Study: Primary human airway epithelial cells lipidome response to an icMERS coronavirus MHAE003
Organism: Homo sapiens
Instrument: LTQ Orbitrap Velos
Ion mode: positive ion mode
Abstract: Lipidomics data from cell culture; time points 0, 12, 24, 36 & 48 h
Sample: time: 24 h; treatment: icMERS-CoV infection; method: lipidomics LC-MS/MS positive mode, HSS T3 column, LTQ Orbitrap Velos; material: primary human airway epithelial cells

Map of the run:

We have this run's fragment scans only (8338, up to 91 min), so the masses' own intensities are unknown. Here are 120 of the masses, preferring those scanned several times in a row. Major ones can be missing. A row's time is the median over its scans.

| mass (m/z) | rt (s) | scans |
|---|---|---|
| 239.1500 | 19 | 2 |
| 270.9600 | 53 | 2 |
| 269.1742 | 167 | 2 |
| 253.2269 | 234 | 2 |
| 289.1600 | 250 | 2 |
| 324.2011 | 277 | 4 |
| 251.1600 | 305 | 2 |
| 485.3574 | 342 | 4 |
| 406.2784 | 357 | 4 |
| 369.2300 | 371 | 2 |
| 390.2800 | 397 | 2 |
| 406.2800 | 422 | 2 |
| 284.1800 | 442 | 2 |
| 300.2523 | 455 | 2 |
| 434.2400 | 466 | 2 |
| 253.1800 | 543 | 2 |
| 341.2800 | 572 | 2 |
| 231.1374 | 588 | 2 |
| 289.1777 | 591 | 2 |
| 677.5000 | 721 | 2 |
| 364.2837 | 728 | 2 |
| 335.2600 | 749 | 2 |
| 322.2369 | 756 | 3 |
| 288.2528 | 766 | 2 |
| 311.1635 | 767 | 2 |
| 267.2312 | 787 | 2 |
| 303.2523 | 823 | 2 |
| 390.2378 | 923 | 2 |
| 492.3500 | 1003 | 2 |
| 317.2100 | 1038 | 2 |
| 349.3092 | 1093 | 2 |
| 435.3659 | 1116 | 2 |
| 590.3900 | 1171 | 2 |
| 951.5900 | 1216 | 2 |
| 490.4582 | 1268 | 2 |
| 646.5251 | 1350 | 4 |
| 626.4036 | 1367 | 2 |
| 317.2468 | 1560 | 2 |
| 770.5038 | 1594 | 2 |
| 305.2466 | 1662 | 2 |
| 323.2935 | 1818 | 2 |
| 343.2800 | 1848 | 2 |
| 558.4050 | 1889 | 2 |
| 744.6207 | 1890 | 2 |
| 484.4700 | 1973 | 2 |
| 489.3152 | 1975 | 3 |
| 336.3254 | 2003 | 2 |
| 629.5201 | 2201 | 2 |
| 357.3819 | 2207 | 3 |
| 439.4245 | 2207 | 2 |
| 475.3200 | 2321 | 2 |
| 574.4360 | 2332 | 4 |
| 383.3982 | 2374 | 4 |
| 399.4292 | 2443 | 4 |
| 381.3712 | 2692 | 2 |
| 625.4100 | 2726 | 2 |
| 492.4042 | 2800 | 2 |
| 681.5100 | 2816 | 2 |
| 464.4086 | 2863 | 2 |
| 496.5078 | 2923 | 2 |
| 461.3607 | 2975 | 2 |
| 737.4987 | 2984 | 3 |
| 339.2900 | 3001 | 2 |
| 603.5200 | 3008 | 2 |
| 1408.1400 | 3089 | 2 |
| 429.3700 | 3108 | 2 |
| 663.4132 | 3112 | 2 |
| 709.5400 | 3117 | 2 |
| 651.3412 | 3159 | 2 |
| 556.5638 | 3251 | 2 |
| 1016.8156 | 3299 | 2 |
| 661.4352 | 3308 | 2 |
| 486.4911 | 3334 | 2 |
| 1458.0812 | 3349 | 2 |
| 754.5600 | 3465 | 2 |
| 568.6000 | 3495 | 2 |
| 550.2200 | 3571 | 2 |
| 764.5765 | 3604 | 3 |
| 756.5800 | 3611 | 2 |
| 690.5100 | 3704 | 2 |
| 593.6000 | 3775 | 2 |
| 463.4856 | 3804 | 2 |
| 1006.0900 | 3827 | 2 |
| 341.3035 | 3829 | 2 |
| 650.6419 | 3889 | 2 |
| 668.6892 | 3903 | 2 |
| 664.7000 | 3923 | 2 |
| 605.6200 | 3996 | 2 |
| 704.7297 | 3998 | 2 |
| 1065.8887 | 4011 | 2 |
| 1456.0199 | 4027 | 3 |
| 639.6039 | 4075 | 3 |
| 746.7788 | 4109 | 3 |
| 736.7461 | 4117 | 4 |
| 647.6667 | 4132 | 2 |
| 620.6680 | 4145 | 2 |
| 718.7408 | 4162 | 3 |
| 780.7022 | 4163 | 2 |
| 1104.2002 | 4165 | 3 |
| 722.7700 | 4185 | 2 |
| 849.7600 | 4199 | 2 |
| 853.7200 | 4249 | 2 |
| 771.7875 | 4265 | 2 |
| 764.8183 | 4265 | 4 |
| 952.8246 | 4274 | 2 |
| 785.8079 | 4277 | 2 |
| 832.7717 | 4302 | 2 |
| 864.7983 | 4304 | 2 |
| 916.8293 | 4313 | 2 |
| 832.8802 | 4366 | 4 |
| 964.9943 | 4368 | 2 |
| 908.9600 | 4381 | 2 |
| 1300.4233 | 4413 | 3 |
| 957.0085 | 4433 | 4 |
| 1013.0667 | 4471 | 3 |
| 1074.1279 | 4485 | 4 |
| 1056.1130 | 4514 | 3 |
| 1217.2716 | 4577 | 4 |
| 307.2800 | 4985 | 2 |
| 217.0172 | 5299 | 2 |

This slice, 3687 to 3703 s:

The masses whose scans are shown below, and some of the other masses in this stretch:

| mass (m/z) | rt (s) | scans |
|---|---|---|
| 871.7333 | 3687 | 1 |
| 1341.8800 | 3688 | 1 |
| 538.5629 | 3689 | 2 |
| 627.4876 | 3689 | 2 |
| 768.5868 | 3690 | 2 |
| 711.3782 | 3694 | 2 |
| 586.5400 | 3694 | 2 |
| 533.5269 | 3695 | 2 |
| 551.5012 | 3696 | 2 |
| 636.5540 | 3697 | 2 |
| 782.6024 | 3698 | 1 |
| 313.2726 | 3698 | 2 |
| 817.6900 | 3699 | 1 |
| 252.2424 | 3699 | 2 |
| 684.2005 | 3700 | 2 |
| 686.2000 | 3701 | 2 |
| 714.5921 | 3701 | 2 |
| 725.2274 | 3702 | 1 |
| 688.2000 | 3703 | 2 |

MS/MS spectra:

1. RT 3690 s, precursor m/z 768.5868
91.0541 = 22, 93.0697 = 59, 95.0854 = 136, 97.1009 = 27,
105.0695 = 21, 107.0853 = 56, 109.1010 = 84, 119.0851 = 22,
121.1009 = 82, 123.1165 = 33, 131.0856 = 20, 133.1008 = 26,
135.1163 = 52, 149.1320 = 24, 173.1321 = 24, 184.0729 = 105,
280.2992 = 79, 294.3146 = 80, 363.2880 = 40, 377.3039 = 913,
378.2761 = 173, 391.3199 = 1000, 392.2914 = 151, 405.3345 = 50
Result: Fragment formulas: 391.3199 C25H43O3+, 377.3039 C24H41O3+, 184.0729 C5H15NO4P+, 95.0854 C7H11+. Ion formula C44H83NO7P+; adduct and structure open. Confidence 0.98.

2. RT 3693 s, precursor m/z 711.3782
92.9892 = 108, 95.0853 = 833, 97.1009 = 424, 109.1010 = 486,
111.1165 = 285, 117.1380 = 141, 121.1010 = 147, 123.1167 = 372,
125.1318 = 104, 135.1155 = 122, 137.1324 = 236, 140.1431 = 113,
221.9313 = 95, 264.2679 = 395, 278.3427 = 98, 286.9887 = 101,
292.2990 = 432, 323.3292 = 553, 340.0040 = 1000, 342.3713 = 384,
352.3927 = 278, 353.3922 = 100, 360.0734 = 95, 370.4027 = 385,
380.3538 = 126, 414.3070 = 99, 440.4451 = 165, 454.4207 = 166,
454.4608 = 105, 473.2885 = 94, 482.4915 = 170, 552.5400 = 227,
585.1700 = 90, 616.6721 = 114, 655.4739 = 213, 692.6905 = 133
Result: By mass alone: 123.1167 C9H15+, 111.1165 C8H15+, 109.1010 C8H13+, 97.1009 C7H13+, 95.0853 C7H11+.

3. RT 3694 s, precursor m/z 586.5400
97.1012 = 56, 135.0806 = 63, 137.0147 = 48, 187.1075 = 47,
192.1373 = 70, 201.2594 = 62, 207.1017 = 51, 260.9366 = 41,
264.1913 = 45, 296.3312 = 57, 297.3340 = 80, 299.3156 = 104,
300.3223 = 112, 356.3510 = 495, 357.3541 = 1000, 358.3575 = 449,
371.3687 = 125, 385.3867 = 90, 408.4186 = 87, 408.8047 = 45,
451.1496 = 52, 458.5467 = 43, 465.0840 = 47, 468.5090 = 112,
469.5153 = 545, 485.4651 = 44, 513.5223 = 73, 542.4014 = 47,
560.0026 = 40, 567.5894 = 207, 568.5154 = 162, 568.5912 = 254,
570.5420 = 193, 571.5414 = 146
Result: Assigned ions: 513.5223 C33H69O3+, 408.4186 C27H54NO+, 356.3510 C22H46NO2+, 296.3312 C20H42N+, 192.1373 C12H18NO+, 135.0806 C9H11O+. Tentative composition C35H72NO5+.

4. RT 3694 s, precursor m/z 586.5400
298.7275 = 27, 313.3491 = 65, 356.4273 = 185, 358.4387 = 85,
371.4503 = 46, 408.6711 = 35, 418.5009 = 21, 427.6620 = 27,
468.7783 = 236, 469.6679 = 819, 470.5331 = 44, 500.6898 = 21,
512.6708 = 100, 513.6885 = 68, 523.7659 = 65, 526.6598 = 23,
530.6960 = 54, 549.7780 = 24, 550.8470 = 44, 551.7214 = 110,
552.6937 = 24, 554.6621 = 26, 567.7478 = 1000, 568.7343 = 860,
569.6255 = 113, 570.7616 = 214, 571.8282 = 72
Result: Tentative composition C35H72NO5+. A better scan would help confirm this.

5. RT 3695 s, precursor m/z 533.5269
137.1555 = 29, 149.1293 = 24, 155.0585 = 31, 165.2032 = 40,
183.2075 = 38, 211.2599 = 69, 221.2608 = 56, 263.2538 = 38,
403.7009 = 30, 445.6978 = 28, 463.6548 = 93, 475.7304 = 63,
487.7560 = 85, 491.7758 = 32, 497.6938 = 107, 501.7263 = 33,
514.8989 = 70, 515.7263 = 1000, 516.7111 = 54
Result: Ion formula C36H69O2+; adduct and structure open. A better scan would help confirm this.

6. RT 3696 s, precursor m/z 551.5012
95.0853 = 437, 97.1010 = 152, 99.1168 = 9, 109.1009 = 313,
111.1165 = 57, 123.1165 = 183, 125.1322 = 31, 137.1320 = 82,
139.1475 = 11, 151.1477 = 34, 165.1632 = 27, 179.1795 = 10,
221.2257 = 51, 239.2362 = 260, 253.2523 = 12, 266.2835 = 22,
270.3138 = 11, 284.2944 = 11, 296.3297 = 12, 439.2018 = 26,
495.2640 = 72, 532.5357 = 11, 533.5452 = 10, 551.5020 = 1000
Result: Assigned ions: 239.2362 C16H31O+, 109.1009 C8H13+, 95.0853 C7H11+. Ion formula C35H67O4+; adduct and structure open. Confidence 1.00.

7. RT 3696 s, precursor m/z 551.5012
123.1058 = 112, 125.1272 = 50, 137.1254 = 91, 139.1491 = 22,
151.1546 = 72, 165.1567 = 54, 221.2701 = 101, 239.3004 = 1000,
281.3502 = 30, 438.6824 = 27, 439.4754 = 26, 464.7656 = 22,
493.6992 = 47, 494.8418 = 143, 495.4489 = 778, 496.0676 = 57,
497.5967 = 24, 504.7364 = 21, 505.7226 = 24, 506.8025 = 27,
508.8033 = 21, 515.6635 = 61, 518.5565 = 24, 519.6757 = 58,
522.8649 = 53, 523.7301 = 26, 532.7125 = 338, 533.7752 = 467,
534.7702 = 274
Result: Ion formula C35H67O4+; adduct and structure open. A better scan would help confirm this.

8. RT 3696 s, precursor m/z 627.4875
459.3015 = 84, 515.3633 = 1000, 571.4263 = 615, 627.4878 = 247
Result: Assigned product ions: 571.4263 C36H60O3P+, 515.3633 C32H52O3P+, 459.3015 C28H44O3P+. C40H68O3P+; most likely C40H67O3P as [M+H]+. No structure assigned. Confidence 0.97.

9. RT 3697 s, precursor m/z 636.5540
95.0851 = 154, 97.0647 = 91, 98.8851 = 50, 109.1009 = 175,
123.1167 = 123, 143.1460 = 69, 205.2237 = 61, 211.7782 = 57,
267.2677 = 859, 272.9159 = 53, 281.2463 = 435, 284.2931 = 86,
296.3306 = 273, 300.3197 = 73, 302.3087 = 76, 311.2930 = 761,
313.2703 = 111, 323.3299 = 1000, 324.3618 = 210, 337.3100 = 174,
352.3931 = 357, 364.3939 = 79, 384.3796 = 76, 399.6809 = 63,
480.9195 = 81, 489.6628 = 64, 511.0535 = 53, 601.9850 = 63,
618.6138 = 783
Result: Fragment formulas: 323.3299 C22H43O+, 311.2930 C20H39O2+, 267.2677 C18H35O+. Tentative composition C39H74NO5+. Confidence 0.58.

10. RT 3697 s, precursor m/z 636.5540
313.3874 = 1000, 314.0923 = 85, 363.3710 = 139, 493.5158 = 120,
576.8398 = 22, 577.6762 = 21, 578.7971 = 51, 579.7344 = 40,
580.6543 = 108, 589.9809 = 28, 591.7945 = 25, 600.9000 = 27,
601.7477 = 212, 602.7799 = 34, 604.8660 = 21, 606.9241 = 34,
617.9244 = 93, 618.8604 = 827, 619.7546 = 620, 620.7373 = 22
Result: Tentative composition C39H74NO5+. A better scan would help confirm this.

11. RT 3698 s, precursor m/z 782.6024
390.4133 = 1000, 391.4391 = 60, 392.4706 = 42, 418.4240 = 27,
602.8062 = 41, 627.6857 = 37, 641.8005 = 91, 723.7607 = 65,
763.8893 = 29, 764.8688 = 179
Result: Tentative composition C45H85NO7P+.

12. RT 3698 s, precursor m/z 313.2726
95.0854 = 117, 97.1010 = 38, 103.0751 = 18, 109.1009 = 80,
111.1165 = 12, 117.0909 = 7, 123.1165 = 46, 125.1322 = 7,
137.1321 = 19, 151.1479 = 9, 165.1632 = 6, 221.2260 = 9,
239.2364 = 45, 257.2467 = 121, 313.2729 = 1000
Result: Peaks explained: 257.2467 C16H33O2+, 239.2364 C16H31O+, 123.1165 C9H15+, 109.1009 C8H13+, 97.1010 C7H13+, 95.0854 C7H11+. Probably MG 16:0, C19H38O4, as [M+H-H2O]+. Confidence 0.74.

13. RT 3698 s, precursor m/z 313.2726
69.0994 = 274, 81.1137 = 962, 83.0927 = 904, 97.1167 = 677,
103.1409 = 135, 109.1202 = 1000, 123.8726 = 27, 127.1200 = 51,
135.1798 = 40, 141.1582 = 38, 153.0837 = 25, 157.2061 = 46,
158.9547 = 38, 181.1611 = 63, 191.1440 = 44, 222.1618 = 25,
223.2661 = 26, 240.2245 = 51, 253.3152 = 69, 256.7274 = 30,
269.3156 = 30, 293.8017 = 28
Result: Ion formula C19H37O3+; adduct and structure open. A better scan would help confirm this. Much of the strong signal is not assigned to this ion.

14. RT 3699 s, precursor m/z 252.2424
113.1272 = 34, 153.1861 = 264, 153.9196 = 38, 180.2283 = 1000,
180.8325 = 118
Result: Ion formula C15H30N3+; adduct and structure open. A better scan would help confirm this. Much of the strong signal is not assigned to this ion.

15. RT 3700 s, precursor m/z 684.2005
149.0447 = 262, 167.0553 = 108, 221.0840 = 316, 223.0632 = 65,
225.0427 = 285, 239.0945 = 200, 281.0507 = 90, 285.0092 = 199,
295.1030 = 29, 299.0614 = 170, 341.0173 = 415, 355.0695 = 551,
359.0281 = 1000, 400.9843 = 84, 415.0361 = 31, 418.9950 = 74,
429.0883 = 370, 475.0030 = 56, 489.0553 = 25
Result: Reads as siloxane background ion. Confidence 0.95.

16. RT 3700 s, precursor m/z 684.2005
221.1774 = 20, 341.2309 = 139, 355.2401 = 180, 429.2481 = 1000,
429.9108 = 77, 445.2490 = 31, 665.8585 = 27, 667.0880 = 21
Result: Reads as siloxane background ion. A better scan would help confirm this. Confidence 0.93.

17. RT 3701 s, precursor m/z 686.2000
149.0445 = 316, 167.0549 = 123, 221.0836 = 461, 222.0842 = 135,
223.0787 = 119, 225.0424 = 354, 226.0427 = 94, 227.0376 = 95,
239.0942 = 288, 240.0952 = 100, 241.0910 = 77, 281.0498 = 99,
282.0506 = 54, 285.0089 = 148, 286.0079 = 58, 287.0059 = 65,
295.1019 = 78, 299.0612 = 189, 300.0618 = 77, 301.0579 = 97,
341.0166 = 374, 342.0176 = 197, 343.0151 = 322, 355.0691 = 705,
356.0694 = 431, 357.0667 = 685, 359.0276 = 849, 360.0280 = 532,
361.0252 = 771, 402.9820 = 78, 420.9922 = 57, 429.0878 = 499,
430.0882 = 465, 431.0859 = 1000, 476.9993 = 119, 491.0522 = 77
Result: Reads as siloxane background ion. Confidence 0.95.

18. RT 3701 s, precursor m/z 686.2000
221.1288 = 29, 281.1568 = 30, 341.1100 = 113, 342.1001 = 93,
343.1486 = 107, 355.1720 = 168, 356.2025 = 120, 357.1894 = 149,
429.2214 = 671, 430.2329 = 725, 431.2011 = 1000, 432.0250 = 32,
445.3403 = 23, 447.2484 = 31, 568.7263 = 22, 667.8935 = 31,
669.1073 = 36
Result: Reads as siloxane background ion. A better scan would help confirm this. Confidence 0.93.

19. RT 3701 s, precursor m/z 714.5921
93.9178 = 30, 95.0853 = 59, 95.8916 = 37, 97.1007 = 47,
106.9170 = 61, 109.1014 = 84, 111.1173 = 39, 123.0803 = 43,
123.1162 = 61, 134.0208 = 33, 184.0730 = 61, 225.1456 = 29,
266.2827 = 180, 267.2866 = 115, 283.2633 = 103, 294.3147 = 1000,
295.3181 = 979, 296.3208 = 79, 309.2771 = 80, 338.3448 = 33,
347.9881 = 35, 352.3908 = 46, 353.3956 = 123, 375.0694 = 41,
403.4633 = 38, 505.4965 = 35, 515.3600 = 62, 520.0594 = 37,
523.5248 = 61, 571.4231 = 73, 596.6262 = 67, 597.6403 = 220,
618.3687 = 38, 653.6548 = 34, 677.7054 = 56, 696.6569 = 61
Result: By mass alone: 123.1162 C9H15+, 109.1014 C8H13+, 95.0853 C7H11+.

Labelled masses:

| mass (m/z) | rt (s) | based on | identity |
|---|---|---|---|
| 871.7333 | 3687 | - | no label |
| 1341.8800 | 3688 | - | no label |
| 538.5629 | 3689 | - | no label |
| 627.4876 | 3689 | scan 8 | probably C40H67O3P [M+H]+ |
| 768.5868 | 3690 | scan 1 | C44H83NO7P+ |
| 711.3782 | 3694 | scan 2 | no label |
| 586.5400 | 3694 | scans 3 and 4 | tentatively C35H72NO5+ |
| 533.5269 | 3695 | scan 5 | probably C36H69O2+ |
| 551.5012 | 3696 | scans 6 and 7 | C35H67O4+ |
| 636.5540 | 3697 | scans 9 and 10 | tentatively C39H74NO5+ |
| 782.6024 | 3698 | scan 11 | tentatively C45H85NO7P+ |
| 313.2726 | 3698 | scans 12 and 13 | likely MG 16:0, C19H38O4 [M+H-H2O]+ |
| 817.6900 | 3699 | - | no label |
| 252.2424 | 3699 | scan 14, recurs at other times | probably C15H30N3+ (the spectrum may be mixed) (perhaps background, or a peak's tail) |
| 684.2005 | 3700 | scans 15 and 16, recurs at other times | probably a siloxane background ion (perhaps background, or a peak's tail) |
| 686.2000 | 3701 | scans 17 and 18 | probably a siloxane background ion |
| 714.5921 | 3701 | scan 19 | no label |
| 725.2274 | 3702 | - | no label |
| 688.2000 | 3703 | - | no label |